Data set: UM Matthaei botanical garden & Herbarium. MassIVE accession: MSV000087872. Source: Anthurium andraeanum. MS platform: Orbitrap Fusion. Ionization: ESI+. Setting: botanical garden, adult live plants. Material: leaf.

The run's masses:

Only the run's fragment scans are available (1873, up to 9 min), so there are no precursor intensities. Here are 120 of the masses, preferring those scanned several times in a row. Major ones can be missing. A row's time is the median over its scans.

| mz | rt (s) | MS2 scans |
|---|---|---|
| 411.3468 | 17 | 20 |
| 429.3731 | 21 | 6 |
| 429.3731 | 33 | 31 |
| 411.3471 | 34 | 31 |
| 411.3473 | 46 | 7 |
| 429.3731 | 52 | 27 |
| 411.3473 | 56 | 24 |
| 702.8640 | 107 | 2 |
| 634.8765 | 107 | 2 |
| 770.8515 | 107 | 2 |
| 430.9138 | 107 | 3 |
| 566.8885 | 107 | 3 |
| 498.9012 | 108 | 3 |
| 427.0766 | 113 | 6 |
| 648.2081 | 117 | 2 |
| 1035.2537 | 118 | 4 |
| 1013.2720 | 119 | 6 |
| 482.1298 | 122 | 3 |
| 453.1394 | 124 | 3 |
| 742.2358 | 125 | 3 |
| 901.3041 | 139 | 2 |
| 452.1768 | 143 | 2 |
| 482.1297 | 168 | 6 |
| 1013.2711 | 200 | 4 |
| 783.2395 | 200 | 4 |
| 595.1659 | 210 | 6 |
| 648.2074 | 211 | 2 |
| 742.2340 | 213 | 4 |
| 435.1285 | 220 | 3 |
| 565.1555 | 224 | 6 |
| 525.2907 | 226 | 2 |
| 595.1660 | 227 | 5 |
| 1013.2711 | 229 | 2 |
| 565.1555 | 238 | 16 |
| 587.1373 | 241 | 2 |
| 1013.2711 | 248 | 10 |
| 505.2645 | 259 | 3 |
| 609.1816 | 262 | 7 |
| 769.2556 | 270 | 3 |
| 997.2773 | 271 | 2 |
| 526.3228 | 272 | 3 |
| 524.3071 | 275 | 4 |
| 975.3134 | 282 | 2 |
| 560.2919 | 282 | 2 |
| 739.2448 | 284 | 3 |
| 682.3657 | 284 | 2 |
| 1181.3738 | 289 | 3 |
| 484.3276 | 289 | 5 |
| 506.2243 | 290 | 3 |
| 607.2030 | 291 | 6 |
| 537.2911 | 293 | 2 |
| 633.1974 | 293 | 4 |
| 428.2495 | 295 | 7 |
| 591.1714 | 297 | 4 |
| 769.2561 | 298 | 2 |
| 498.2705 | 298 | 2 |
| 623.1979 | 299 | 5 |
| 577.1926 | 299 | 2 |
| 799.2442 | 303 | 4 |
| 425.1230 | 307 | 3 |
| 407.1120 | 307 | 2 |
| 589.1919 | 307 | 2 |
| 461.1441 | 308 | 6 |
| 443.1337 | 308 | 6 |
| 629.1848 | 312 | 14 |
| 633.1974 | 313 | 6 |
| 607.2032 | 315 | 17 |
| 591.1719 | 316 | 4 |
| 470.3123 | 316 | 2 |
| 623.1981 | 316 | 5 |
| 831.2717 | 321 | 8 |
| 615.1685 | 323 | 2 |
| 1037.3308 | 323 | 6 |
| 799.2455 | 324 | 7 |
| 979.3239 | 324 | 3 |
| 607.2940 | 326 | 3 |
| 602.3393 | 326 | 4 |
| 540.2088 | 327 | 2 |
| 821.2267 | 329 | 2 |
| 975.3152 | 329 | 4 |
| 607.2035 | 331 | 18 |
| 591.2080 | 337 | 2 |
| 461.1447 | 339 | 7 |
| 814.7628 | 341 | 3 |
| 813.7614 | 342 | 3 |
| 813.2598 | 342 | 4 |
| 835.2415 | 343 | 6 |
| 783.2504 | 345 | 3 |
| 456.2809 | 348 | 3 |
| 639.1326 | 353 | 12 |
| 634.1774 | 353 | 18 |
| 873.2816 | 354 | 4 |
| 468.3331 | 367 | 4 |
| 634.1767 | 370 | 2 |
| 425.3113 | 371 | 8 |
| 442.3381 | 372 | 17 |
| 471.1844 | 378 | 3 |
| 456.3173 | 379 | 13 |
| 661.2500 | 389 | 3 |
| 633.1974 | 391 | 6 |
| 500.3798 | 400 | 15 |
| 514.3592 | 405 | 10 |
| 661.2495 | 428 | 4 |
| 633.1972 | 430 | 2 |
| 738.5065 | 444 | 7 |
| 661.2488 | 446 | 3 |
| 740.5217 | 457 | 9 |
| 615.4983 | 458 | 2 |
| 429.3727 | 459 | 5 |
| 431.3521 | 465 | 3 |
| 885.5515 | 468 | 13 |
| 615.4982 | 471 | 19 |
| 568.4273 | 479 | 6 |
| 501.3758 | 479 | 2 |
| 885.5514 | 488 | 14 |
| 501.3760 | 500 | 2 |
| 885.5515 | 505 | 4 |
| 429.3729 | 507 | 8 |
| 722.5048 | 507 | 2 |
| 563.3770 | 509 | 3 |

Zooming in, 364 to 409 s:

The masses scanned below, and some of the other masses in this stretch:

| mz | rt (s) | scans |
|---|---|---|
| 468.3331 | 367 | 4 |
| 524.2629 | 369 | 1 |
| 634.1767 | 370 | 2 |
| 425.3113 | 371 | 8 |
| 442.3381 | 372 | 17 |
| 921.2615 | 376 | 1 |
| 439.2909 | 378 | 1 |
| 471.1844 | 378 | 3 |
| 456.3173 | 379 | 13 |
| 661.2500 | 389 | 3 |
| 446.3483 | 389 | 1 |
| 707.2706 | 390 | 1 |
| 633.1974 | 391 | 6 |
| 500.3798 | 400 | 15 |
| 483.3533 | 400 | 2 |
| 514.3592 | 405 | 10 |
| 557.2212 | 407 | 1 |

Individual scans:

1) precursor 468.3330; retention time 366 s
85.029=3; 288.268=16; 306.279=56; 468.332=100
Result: Mass differences fit C6H10O5 to 306.279, C6H12O6 to 288.268. Tentative formulas, best first: C26H46NO6+ 0.52. If right, neutral C26H45NO6, [M+H]+. If C26H46NO6+: assigned product ions: 306.279 C20H36NO+, 288.268 C20H34N+, 85.029 C4H5O2+.

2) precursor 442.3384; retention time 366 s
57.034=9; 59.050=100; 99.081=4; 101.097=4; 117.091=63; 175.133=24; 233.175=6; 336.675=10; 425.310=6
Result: [M+NH4]+ of C21H44O8, probably PPG (7), CC(O)COC(C)COC(C)COC(C)COC(C)COC(C)COC(C)CO. Confidence 0.86. Likely class: Organooxygen compounds.
Candidates for C21H44O8 [M+NH4]+, with the chance of each: 0.86 PPG (7), CC(O)COC(C)COC(C)COC(C)COC(C)COC(C)COC(C)CO; 0.03 CC(O)COCC(C)OCC(C)OCC(C)OCC(C)OCC(C)OCC(C)O; 0.11 something else
Fragment ions: m/z 425.310 C21H45O8+ (loss of NH3); m/z 233.175 C12H25O4+; m/z 175.133 C9H19O3+; m/z 117.091 C6H13O2+; m/z 101.097 C6H13O+; m/z 99.081 C6H11O+; m/z 59.050 C3H7O+; m/z 57.034 C3H5O+

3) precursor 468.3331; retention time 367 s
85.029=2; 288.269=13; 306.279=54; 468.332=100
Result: Mass differences fit C6H10O5 to 306.279, C6H12O6 to 288.269. Tentative formulas, best first: C26H46NO6+ 0.45.

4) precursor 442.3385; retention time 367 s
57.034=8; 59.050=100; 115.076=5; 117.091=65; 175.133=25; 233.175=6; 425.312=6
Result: [M+NH4]+ of C21H44O8, probably PPG (7), CC(O)COC(C)COC(C)COC(C)COC(C)COC(C)COC(C)CO. Confidence 0.86. Likely class: Organooxygen compounds.
Candidates for C21H44O8 [M+NH4]+, with the chance of each: 0.86 PPG (7), CC(O)COC(C)COC(C)COC(C)COC(C)COC(C)COC(C)CO; 0.03 CC(O)COCC(C)OCC(C)OCC(C)OCC(C)OCC(C)OCC(C)O; 0.11 something else
Fragment ions: m/z 425.312 C21H45O8+ (loss of NH3); m/z 233.175 C12H25O4+; m/z 175.133 C9H19O3+; m/z 117.091 C6H13O2+; m/z 115.076 C6H11O2+; m/z 59.050 C3H7O+; m/z 57.034 C3H5O+

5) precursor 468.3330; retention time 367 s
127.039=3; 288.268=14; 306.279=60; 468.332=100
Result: Mass differences fit C6H10O5 to 306.279, C6H12O6 to 288.268. Tentative formulas, best first: C26H46NO6+ 0.60. If right, neutral C26H45NO6, [M+H]+. If C26H46NO6+: peaks explained: 306.279 C20H36NO+, 288.268 C20H34N+, 127.039 C6H7O3+.

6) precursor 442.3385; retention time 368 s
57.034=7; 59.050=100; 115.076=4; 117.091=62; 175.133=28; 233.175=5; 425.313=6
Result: [M+NH4]+ of C21H44O8, probably PPG (7), CC(O)COC(C)COC(C)COC(C)COC(C)COC(C)COC(C)CO. Confidence 0.86.
Candidates for C21H44O8 [M+NH4]+, with the chance of each: 0.86 PPG (7), CC(O)COC(C)COC(C)COC(C)COC(C)COC(C)COC(C)CO; 0.03 CC(O)COCC(C)OCC(C)OCC(C)OCC(C)OCC(C)OCC(C)O; 0.11 something else
Fragment ions: m/z 233.175 C12H25O4+; m/z 175.133 C9H19O3+; m/z 117.091 C6H13O2+; m/z 115.076 C6H11O2+; m/z 59.050 C3H7O+; m/z 57.034 C3H5O+

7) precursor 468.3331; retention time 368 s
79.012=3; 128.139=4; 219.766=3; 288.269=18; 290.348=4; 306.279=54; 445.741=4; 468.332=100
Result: Best ion formula, uncertain: C26H46NO6+. Confidence 0.51.
Fragment ions: m/z 468.332 precursor; m/z 306.279 C20H36NO+; m/z 288.269 C20H34N+

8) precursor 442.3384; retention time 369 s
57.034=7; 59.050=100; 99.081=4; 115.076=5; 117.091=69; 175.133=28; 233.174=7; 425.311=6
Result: [M+NH4]+ of C21H44O8, probably PPG (7), CC(O)COC(C)COC(C)COC(C)COC(C)COC(C)COC(C)CO. Confidence 0.86. Likely class: Organooxygen compounds.
Candidates for C21H44O8 [M+NH4]+, with the chance of each: 0.86 PPG (7), CC(O)COC(C)COC(C)COC(C)COC(C)COC(C)COC(C)CO; 0.03 CC(O)COCC(C)OCC(C)OCC(C)OCC(C)OCC(C)OCC(C)O; 0.11 something else
Fragment ions: m/z 425.311 C21H45O8+ (loss of NH3); m/z 233.174 C12H25O4+; m/z 175.133 C9H19O3+; m/z 117.091 C6H13O2+; m/z 115.076 C6H11O2+; m/z 99.081 C6H11O+; m/z 59.050 C3H7O+; m/z 57.034 C3H5O+

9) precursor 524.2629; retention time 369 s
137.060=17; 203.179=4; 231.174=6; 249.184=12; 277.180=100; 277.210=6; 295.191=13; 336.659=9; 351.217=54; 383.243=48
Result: Best ion formula, uncertain: C23H43NO10P+. Another ion of the same compound would help confirm this. Confidence 0.52.
Fragment ions: m/z 383.243 C21H35O6+; m/z 351.217 C20H31O5+; m/z 295.191 C17H27O4+; m/z 277.180 C17H25O3+; m/z 249.184 C16H25O2+; m/z 231.174 C16H23O+; m/z 203.179 C15H23+; m/z 137.060 C8H9O2+

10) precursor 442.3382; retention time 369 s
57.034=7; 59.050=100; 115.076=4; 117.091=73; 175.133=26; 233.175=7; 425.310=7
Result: [M+NH4]+ of C21H44O8, probably PPG (7), CC(O)COC(C)COC(C)COC(C)COC(C)COC(C)COC(C)CO. Confidence 0.86. Likely class: Organooxygen compounds.
Candidates for C21H44O8 [M+NH4]+, with the chance of each: 0.86 PPG (7), CC(O)COC(C)COC(C)COC(C)COC(C)COC(C)COC(C)CO; 0.03 CC(O)COCC(C)OCC(C)OCC(C)OCC(C)OCC(C)OCC(C)O; 0.11 something else
Fragment ions: m/z 425.310 C21H45O8+ (loss of NH3); m/z 233.175 C12H25O4+; m/z 175.133 C9H19O3+; m/z 117.091 C6H13O2+; m/z 115.076 C6H11O2+; m/z 59.050 C3H7O+; m/z 57.034 C3H5O+

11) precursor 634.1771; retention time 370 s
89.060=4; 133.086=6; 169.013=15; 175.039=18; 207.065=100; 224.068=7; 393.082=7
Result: Likely formula C29H28O15 ([M+NH4]+, ion C29H32NO15+). Confidence 0.83.
Fragment ions: m/z 393.082 C18H17O10+; m/z 207.065 C11H11O4+; m/z 175.039 C10H7O3+; m/z 169.013 C7H5O5+; m/z 133.086 C6H13O3+; m/z 89.060 C4H9O2+

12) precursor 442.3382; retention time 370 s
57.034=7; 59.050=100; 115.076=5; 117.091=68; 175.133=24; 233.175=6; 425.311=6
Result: [M+NH4]+ of C21H44O8, probably PPG (7), CC(O)COC(C)COC(C)COC(C)COC(C)COC(C)COC(C)CO. Confidence 0.86. Likely class: Organooxygen compounds.
Candidates for C21H44O8 [M+NH4]+, with the chance of each: 0.86 PPG (7), CC(O)COC(C)COC(C)COC(C)COC(C)COC(C)COC(C)CO; 0.03 CC(O)COCC(C)OCC(C)OCC(C)OCC(C)OCC(C)OCC(C)O; 0.11 something else
Fragment ions: m/z 425.311 C21H45O8+ (loss of NH3); m/z 233.175 C12H25O4+; m/z 175.133 C9H19O3+; m/z 117.091 C6H13O2+; m/z 115.076 C6H11O2+; m/z 59.050 C3H7O+; m/z 57.034 C3H5O+

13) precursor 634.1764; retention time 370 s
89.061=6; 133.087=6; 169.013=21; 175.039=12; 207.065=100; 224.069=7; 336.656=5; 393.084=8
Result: Likely formula C29H28O15 ([M+NH4]+, ion C29H32NO15+). Confidence 0.82.
Fragment ions: m/z 393.084 C18H17O10+; m/z 207.065 C11H11O4+; m/z 175.039 C10H7O3+; m/z 169.013 C7H5O5+; m/z 133.087 C6H13O3+; m/z 89.061 C4H9O2+

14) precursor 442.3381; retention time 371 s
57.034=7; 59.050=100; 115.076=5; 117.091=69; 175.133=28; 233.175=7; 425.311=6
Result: [M+NH4]+ of C21H44O8, probably PPG (7), CC(O)COC(C)COC(C)COC(C)COC(C)COC(C)COC(C)CO. Confidence 0.86. Likely class: Organooxygen compounds.
Candidates for C21H44O8 [M+NH4]+, with the chance of each: 0.86 PPG (7), CC(O)COC(C)COC(C)COC(C)COC(C)COC(C)COC(C)CO; 0.03 CC(O)COCC(C)OCC(C)OCC(C)OCC(C)OCC(C)OCC(C)O; 0.11 something else
Fragment ions: m/z 425.311 C21H45O8+ (loss of NH3); m/z 233.175 C12H25O4+; m/z 175.133 C9H19O3+; m/z 117.091 C6H13O2+; m/z 115.076 C6H11O2+; m/z 59.050 C3H7O+; m/z 57.034 C3H5O+

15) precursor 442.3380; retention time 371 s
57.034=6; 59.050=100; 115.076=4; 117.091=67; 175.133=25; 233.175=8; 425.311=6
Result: [M+NH4]+ of C21H44O8, probably PPG (7), CC(O)COC(C)COC(C)COC(C)COC(C)COC(C)COC(C)CO. Confidence 0.86. Likely class: Organooxygen compounds.
Candidates for C21H44O8 [M+NH4]+, with the chance of each: 0.86 PPG (7), CC(O)COC(C)COC(C)COC(C)COC(C)COC(C)COC(C)CO; 0.03 CC(O)COCC(C)OCC(C)OCC(C)OCC(C)OCC(C)OCC(C)O; 0.11 something else
Fragment ions: m/z 425.311 C21H45O8+ (loss of NH3); m/z 233.175 C12H25O4+; m/z 175.133 C9H19O3+; m/z 117.091 C6H13O2+; m/z 115.076 C6H11O2+; m/z 59.050 C3H7O+; m/z 57.034 C3H5O+

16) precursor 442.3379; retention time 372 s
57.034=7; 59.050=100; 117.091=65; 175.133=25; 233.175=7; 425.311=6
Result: [M+NH4]+ of C21H44O8, probably PPG (7), CC(O)COC(C)COC(C)COC(C)COC(C)COC(C)COC(C)CO. Confidence 0.86. Likely class: Organooxygen compounds.
Candidates for C21H44O8 [M+NH4]+, with the chance of each: 0.86 PPG (7), CC(O)COC(C)COC(C)COC(C)COC(C)COC(C)COC(C)CO; 0.03 CC(O)COCC(C)OCC(C)OCC(C)OCC(C)OCC(C)OCC(C)O; 0.11 something else
Fragment ions: m/z 425.311 C21H45O8+ (loss of NH3); m/z 233.175 C12H25O4+; m/z 175.133 C9H19O3+; m/z 117.091 C6H13O2+; m/z 59.050 C3H7O+; m/z 57.034 C3H5O+

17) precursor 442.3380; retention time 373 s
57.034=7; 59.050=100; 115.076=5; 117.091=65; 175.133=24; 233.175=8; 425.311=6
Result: [M+NH4]+ of C21H44O8, probably PPG (7), CC(O)COC(C)COC(C)COC(C)COC(C)COC(C)COC(C)CO. Confidence 0.86. Likely class: Organooxygen compounds.
Candidates for C21H44O8 [M+NH4]+, with the chance of each: 0.86 PPG (7), CC(O)COC(C)COC(C)COC(C)COC(C)COC(C)COC(C)CO; 0.03 CC(O)COCC(C)OCC(C)OCC(C)OCC(C)OCC(C)OCC(C)O; 0.11 something else
Fragment ions: m/z 425.311 C21H45O8+ (loss of NH3); m/z 233.175 C12H25O4+; m/z 175.133 C9H19O3+; m/z 117.091 C6H13O2+; m/z 115.076 C6H11O2+; m/z 59.050 C3H7O+; m/z 57.034 C3H5O+

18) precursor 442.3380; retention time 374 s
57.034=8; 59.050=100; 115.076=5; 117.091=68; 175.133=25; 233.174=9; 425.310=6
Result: [M+NH4]+ of C21H44O8, probably PPG (7), CC(O)COC(C)COC(C)COC(C)COC(C)COC(C)COC(C)CO. Confidence 0.86. Likely class: Organooxygen compounds.
Candidates for C21H44O8 [M+NH4]+, with the chance of each: 0.86 PPG (7), CC(O)COC(C)COC(C)COC(C)COC(C)COC(C)COC(C)CO; 0.03 CC(O)COCC(C)OCC(C)OCC(C)OCC(C)OCC(C)OCC(C)O; 0.11 something else
Fragment ions: m/z 425.310 C21H45O8+ (loss of NH3); m/z 233.174 C12H25O4+; m/z 175.133 C9H19O3+; m/z 117.091 C6H13O2+; m/z 115.076 C6H11O2+; m/z 59.050 C3H7O+; m/z 57.034 C3H5O+

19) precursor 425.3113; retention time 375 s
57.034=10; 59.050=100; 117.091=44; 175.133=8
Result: Elutes with scan 2, and together they fit one molecule, C21H44O8, as [M+NH4]+ there and [M+H]+ here. C21H44O8, seen as [M+H]+. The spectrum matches PPG (7), CC(O)COC(C)COC(C)COC(C)COC(C)COC(C)COC(C)CO (MSI level 2).
Fragment ions: m/z 175.133 C9H19O3+; m/z 117.091 C6H13O2+; m/z 59.050 C3H7O+; m/z 57.034 C3H5O+

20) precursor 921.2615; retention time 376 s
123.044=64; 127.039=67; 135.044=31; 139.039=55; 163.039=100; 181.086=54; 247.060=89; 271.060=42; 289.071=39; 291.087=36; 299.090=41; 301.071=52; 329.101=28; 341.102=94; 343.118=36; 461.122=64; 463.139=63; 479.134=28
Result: Best ion formula, uncertain: C49H45O18+. Confidence 0.63.
Fragment ions: m/z 479.134 C26H23O9+; m/z 463.139 C26H23O8+; m/z 461.122 C26H21O8+; m/z 343.118 C19H19O6+; m/z 341.102 C19H17O6+; m/z 329.101 C18H17O6+; m/z 301.071 C16H13O6+; m/z 291.087 C15H15O6+; m/z 289.071 C15H13O6+; m/z 271.060 C15H11O5+; m/z 247.060 C13H11O5+; m/z 181.086 C10H13O3+; m/z 163.039 C9H7O3+; m/z 139.039 C7H7O3+; m/z 135.044 C8H7O2+; m/z 127.039 C6H7O3+; m/z 123.044 C7H7O2+

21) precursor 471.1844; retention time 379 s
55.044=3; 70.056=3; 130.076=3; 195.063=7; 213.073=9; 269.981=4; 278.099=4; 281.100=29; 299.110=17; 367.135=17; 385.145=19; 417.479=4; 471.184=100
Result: [M+Na]+ of C20H32O11, probably CC(O)CC(=O)OC(C)CC(=O)OC(C)CC(=O)OC(C)CC(=O)OC(C)CC(=O)O. Confidence 0.77. Likely class: Carboxylic acids and derivatives.
Candidates for C20H32O11 [M+Na]+, with the chance of each: 0.77 CC(O)CC(=O)OC(C)CC(=O)OC(C)CC(=O)OC(C)CC(=O)OC(C)CC(=O)O; 0.23 something else
Fragment ions: m/z 471.184 precursor; m/z 367.135 C16H24NaO8+; m/z 299.110 C12H20NaO7+; m/z 281.100 C12H18NaO6+; m/z 213.073 C8H14NaO5+; m/z 195.063 C8H12NaO4+

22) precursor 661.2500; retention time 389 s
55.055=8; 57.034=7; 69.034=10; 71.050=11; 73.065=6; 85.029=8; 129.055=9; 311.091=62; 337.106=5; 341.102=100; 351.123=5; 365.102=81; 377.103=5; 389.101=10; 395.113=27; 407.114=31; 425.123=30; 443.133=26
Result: Likely formula C33H40O14 ([M+H]+, ion C33H41O14+). Confidence 0.99. Likely class: Flavonoids.
Fragment ions: m/z 443.133 C23H23O9+; m/z 425.123 C23H21O8+; m/z 407.114 C23H19O7+; m/z 395.113 C22H19O7+; m/z 377.103 C22H17O6+; m/z 365.102 C21H17O6+; m/z 351.123 C21H19O5+; m/z 341.102 C19H17O6+; m/z 337.106 C20H17O5+; m/z 311.091 C18H15O5+; m/z 129.055 C6H9O3+; m/z 85.029 C4H5O2+; m/z 73.065 C4H9O+; m/z 71.050 C4H7O+; m/z 69.034 C4H5O+; m/z 57.034 C3H5O+; m/z 55.055 C4H7+

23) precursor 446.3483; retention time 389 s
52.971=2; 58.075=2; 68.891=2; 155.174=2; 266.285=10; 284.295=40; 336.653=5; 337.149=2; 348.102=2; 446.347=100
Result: Best ion formula, uncertain: C24H48NO6+. Confidence 0.74.
Fragment ions: m/z 446.347 precursor; m/z 284.295 C18H38NO+; m/z 266.285 C18H36N+

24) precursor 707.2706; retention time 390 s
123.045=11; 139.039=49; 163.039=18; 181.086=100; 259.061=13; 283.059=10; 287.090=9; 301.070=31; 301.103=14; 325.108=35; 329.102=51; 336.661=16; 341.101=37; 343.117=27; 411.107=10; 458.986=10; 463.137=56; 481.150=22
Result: Fragments with one fitting formula: 139.039 C7H7O3+, 123.045 C7H7O2+.

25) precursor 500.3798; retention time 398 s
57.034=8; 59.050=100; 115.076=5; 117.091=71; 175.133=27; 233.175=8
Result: [M+NH4]+ of C24H50O9, probably PPG (8), CC(O)COC(C)COC(C)COC(C)COC(C)COC(C)COC(C)COC(C)CO. Confidence 0.72. Likely class: Organooxygen compounds.
Candidates for C24H50O9 [M+NH4]+, with the chance of each: 0.72 PPG (8), CC(O)COC(C)COC(C)COC(C)COC(C)COC(C)COC(C)COC(C)CO; 0.06 CC(O)COC(C)COC(C)COC(C)COCC(C)OCC(C)OCC(C)OCC(C)O; 0.22 something else
Fragment ions: m/z 233.175 C12H25O4+; m/z 175.133 C9H19O3+; m/z 117.091 C6H13O2+; m/z 115.076 C6H11O2+; m/z 59.050 C3H7O+; m/z 57.034 C3H5O+

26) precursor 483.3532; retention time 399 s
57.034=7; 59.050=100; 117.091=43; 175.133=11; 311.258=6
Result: Elutes with scan 25, and the two masses fit one molecule, C24H50O9, as [M+NH4]+ there and [M+H]+ here. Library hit: PPG (8); C24H50O9; [M+H]+; C(C)(COC(C)COC(C)COC(C)CO)OCC(C)OCC(C)OCC(C)OCC(C)O. Regioisomers cannot be ruled out by MS2. (Organic oxygen compounds > Organooxygen compounds).
Fragment ions: m/z 175.133 C9H19O3+; m/z 117.091 C6H13O2+; m/z 59.050 C3H7O+; m/z 57.034 C3H5O+

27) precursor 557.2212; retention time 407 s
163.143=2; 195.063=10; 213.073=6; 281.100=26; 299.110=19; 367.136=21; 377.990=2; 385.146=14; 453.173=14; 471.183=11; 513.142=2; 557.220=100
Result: [M+Na]+ of C24H38O13, probably CC(O)CC(=O)OC(C)CC(=O)OC(C)CC(=O)OC(C)CC(=O)OC(C)CC(=O)OC(C)CC(=O)O. Confidence 0.79. Likely class: Carboxylic acids and derivatives.
Candidates for C24H38O13 [M+Na]+, with the chance of each: 0.79 CC(O)CC(=O)OC(C)CC(=O)OC(C)CC(=O)OC(C)CC(=O)OC(C)CC(=O)OC(C)CC(=O)O; 0.21 something else
Fragment ions: m/z 557.220 precursor; m/z 471.183 C20H32NaO11+ (loss of C4H6O2); m/z 453.173 C20H30NaO10+; m/z 385.146 C16H26NaO9+; m/z 367.136 C16H24NaO8+; m/z 299.110 C12H20NaO7+; m/z 281.100 C12H18NaO6+; m/z 213.073 C8H14NaO5+; m/z 195.063 C8H12NaO4+

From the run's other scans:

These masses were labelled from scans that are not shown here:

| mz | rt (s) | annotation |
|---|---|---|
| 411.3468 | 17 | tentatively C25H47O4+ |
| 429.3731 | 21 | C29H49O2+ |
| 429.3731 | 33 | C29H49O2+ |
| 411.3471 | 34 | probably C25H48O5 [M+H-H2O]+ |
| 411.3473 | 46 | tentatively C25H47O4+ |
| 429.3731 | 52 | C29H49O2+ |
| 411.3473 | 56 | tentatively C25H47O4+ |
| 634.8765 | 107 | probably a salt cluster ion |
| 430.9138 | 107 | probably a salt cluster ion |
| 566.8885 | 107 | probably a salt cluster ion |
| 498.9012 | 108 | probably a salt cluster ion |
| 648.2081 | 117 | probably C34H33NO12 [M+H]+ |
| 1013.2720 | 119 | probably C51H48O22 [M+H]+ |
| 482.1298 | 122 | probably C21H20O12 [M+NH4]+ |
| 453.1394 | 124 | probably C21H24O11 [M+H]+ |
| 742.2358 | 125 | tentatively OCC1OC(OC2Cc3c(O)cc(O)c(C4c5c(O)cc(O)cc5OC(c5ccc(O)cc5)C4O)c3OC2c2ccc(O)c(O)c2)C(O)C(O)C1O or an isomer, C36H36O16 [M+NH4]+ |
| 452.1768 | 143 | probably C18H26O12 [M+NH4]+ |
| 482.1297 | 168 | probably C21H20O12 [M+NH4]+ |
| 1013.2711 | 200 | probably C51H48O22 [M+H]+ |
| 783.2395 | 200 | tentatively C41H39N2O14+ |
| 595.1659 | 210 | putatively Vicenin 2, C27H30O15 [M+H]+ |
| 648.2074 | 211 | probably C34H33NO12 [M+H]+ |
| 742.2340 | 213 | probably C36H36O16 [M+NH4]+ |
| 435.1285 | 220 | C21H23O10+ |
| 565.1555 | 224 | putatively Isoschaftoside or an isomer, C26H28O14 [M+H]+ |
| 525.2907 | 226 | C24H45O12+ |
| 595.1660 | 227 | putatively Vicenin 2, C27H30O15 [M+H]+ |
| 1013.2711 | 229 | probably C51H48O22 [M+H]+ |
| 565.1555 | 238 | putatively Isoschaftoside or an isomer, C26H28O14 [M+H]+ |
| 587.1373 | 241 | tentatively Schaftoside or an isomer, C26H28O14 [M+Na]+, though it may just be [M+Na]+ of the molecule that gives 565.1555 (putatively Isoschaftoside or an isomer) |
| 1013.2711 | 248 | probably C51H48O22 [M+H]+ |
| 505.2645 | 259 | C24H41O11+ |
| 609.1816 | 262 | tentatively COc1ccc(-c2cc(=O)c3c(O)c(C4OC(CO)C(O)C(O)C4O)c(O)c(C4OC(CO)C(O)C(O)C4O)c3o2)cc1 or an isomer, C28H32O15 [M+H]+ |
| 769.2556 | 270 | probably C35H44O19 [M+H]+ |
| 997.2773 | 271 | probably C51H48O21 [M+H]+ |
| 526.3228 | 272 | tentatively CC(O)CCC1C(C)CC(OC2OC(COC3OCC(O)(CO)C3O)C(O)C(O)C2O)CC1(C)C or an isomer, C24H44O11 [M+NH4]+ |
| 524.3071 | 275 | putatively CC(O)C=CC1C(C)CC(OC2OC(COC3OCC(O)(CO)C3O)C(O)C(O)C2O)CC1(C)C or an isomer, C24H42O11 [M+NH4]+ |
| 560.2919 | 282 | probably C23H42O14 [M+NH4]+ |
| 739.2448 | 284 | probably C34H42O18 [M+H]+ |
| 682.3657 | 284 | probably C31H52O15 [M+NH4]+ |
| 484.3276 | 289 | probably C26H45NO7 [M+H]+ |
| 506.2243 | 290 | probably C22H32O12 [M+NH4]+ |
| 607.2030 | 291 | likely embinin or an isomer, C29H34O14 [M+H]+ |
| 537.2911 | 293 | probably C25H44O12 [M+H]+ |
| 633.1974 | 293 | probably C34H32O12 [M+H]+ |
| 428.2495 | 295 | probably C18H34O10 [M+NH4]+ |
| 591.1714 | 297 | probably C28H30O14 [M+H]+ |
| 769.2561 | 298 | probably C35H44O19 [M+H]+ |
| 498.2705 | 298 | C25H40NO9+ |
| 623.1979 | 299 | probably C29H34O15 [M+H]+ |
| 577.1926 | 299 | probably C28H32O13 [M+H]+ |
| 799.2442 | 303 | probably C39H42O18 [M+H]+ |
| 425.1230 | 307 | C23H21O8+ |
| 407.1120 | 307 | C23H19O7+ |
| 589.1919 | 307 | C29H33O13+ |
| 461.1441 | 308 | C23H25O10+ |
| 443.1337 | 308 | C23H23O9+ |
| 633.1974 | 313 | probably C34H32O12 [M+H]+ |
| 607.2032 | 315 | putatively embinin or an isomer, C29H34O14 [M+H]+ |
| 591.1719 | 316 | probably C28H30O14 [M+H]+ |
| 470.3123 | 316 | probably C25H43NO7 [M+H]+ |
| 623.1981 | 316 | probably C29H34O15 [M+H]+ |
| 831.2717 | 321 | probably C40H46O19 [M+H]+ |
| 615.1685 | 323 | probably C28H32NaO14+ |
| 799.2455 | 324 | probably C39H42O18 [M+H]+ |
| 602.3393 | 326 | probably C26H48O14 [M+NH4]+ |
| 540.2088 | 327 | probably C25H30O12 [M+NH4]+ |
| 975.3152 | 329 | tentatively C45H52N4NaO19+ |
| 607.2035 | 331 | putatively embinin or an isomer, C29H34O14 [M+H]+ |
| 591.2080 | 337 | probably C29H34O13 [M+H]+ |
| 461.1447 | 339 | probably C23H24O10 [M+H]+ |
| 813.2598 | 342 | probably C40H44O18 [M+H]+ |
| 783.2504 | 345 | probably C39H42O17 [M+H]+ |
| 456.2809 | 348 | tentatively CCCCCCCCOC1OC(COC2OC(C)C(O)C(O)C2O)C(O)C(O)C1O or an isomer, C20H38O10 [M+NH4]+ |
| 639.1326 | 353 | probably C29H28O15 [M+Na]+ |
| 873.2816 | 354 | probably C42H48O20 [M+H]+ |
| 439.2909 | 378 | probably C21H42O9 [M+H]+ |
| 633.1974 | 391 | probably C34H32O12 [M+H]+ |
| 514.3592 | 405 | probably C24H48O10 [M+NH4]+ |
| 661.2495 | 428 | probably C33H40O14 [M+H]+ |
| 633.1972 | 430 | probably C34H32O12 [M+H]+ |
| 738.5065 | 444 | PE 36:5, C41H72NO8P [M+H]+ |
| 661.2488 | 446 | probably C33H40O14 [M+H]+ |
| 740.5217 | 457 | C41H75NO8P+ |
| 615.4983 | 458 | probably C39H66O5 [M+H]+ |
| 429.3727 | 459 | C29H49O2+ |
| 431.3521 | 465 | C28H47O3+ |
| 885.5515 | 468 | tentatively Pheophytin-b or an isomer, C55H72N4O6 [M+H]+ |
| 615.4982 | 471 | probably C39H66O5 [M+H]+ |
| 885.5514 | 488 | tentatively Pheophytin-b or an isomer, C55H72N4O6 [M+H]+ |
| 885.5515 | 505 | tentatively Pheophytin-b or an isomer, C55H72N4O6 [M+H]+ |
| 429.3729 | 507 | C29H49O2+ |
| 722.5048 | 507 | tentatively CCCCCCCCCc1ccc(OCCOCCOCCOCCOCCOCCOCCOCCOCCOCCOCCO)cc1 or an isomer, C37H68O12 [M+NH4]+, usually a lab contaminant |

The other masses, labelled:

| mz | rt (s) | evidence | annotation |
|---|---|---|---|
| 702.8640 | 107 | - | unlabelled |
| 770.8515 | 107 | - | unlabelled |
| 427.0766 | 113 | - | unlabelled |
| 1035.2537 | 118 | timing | probably [M+Na]+ of the molecule that gives 1013.2720 (C51H48O22) |
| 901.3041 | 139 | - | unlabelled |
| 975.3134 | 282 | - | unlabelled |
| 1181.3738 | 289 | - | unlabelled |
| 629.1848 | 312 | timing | probably [M+Na]+ of the molecule that gives 607.2032 (putatively embinin or an isomer) |
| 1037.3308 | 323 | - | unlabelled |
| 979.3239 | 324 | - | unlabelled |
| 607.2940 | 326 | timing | probably [M+Na]+ of the molecule that gives 602.3393 (C26H48O14) |
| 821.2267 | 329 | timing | probably [M+Na]+ of the molecule that gives 799.2455 (C39H42O18) |
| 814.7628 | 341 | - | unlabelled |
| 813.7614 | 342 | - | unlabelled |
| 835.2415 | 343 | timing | probably [M+Na]+ of the molecule that gives 813.2598 (C40H44O18) |
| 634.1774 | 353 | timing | probably [M+NH4]+ of the molecule that gives 639.1326 (C29H28O15) |
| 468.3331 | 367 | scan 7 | tentatively C26H46NO6+ |
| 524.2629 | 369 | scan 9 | tentatively C23H43NO10P+ |
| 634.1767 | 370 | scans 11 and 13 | probably C29H28O15 [M+NH4]+ |
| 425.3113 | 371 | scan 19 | putatively PPG (7), C21H44O8 [M+H]+, usually a lab contaminant |
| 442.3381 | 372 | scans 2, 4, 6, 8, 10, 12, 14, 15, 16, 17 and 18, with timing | probably [M+NH4]+ of the molecule that gives 425.3113 (putatively PPG (7)), usually a lab contaminant |
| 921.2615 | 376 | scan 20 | tentatively C49H45O18+ |
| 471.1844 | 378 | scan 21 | likely CC(O)CC(=O)OC(C)CC(=O)OC(C)CC(=O)OC(C)CC(=O)OC(C)CC(=O)O, C20H32O11 [M+Na]+ |
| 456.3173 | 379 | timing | probably [M+NH4]+ of the molecule that gives 439.2909 (C21H42O9) |
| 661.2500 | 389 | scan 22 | probably C33H40O14 [M+H]+ |
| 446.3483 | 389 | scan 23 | tentatively C24H48NO6+ |
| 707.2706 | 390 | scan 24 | unlabelled |
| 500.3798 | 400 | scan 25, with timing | probably [M+NH4]+ of the molecule that gives 483.3533 (putatively PPG (8)), usually a lab contaminant |
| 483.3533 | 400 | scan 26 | putatively PPG (8), C24H50O9 [M+H]+, usually a lab contaminant |
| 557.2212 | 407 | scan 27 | likely CC(O)CC(=O)OC(C)CC(=O)OC(C)CC(=O)OC(C)CC(=O)OC(C)CC(=O)OC(C)CC(=O)O, C24H38O13 [M+Na]+, usually a lab contaminant |
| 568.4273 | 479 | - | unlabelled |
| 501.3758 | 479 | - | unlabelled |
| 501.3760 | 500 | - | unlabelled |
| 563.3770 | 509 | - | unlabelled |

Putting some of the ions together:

- At 119 s, 2 masses probably come from one molecule, C51H48O22: 1013.2720 [M+H]+ and 1035.2537 [M+Na]+.
- At 315 s, 2 masses probably come from one molecule, putatively embinin or an isomer (C29H34O14): 607.2032 [M+H]+ and 629.1848 [M+Na]+.
- At 324 s, 2 masses probably come from one molecule, C39H42O18: 799.2455 [M+H]+ and 821.2267 [M+Na]+.
- At 326 s, 2 masses probably come from one molecule, C26H48O14: 602.3393 [M+NH4]+ and 607.2940 [M+Na]+.
- At 342 s, 2 masses probably come from one molecule, C40H44O18: 813.2598 [M+H]+ and 835.2415 [M+Na]+.
- At 353 s, 2 masses probably come from one molecule, C29H28O15: 639.1326 [M+Na]+ and 634.1774 [M+NH4]+.
- At 371 s, 2 masses probably come from one molecule, putatively PPG (7) (C21H44O8), usually a lab contaminant: 425.3113 [M+H]+ and 442.3381 [M+NH4]+.
- At 378 s, 2 masses probably come from one molecule, C21H42O9: 439.2909 [M+H]+ and 456.3173 [M+NH4]+.
- At 400 s, 2 masses probably come from one molecule, putatively PPG (8) (C24H50O9), usually a lab contaminant: 483.3533 [M+H]+ and 500.3798 [M+NH4]+.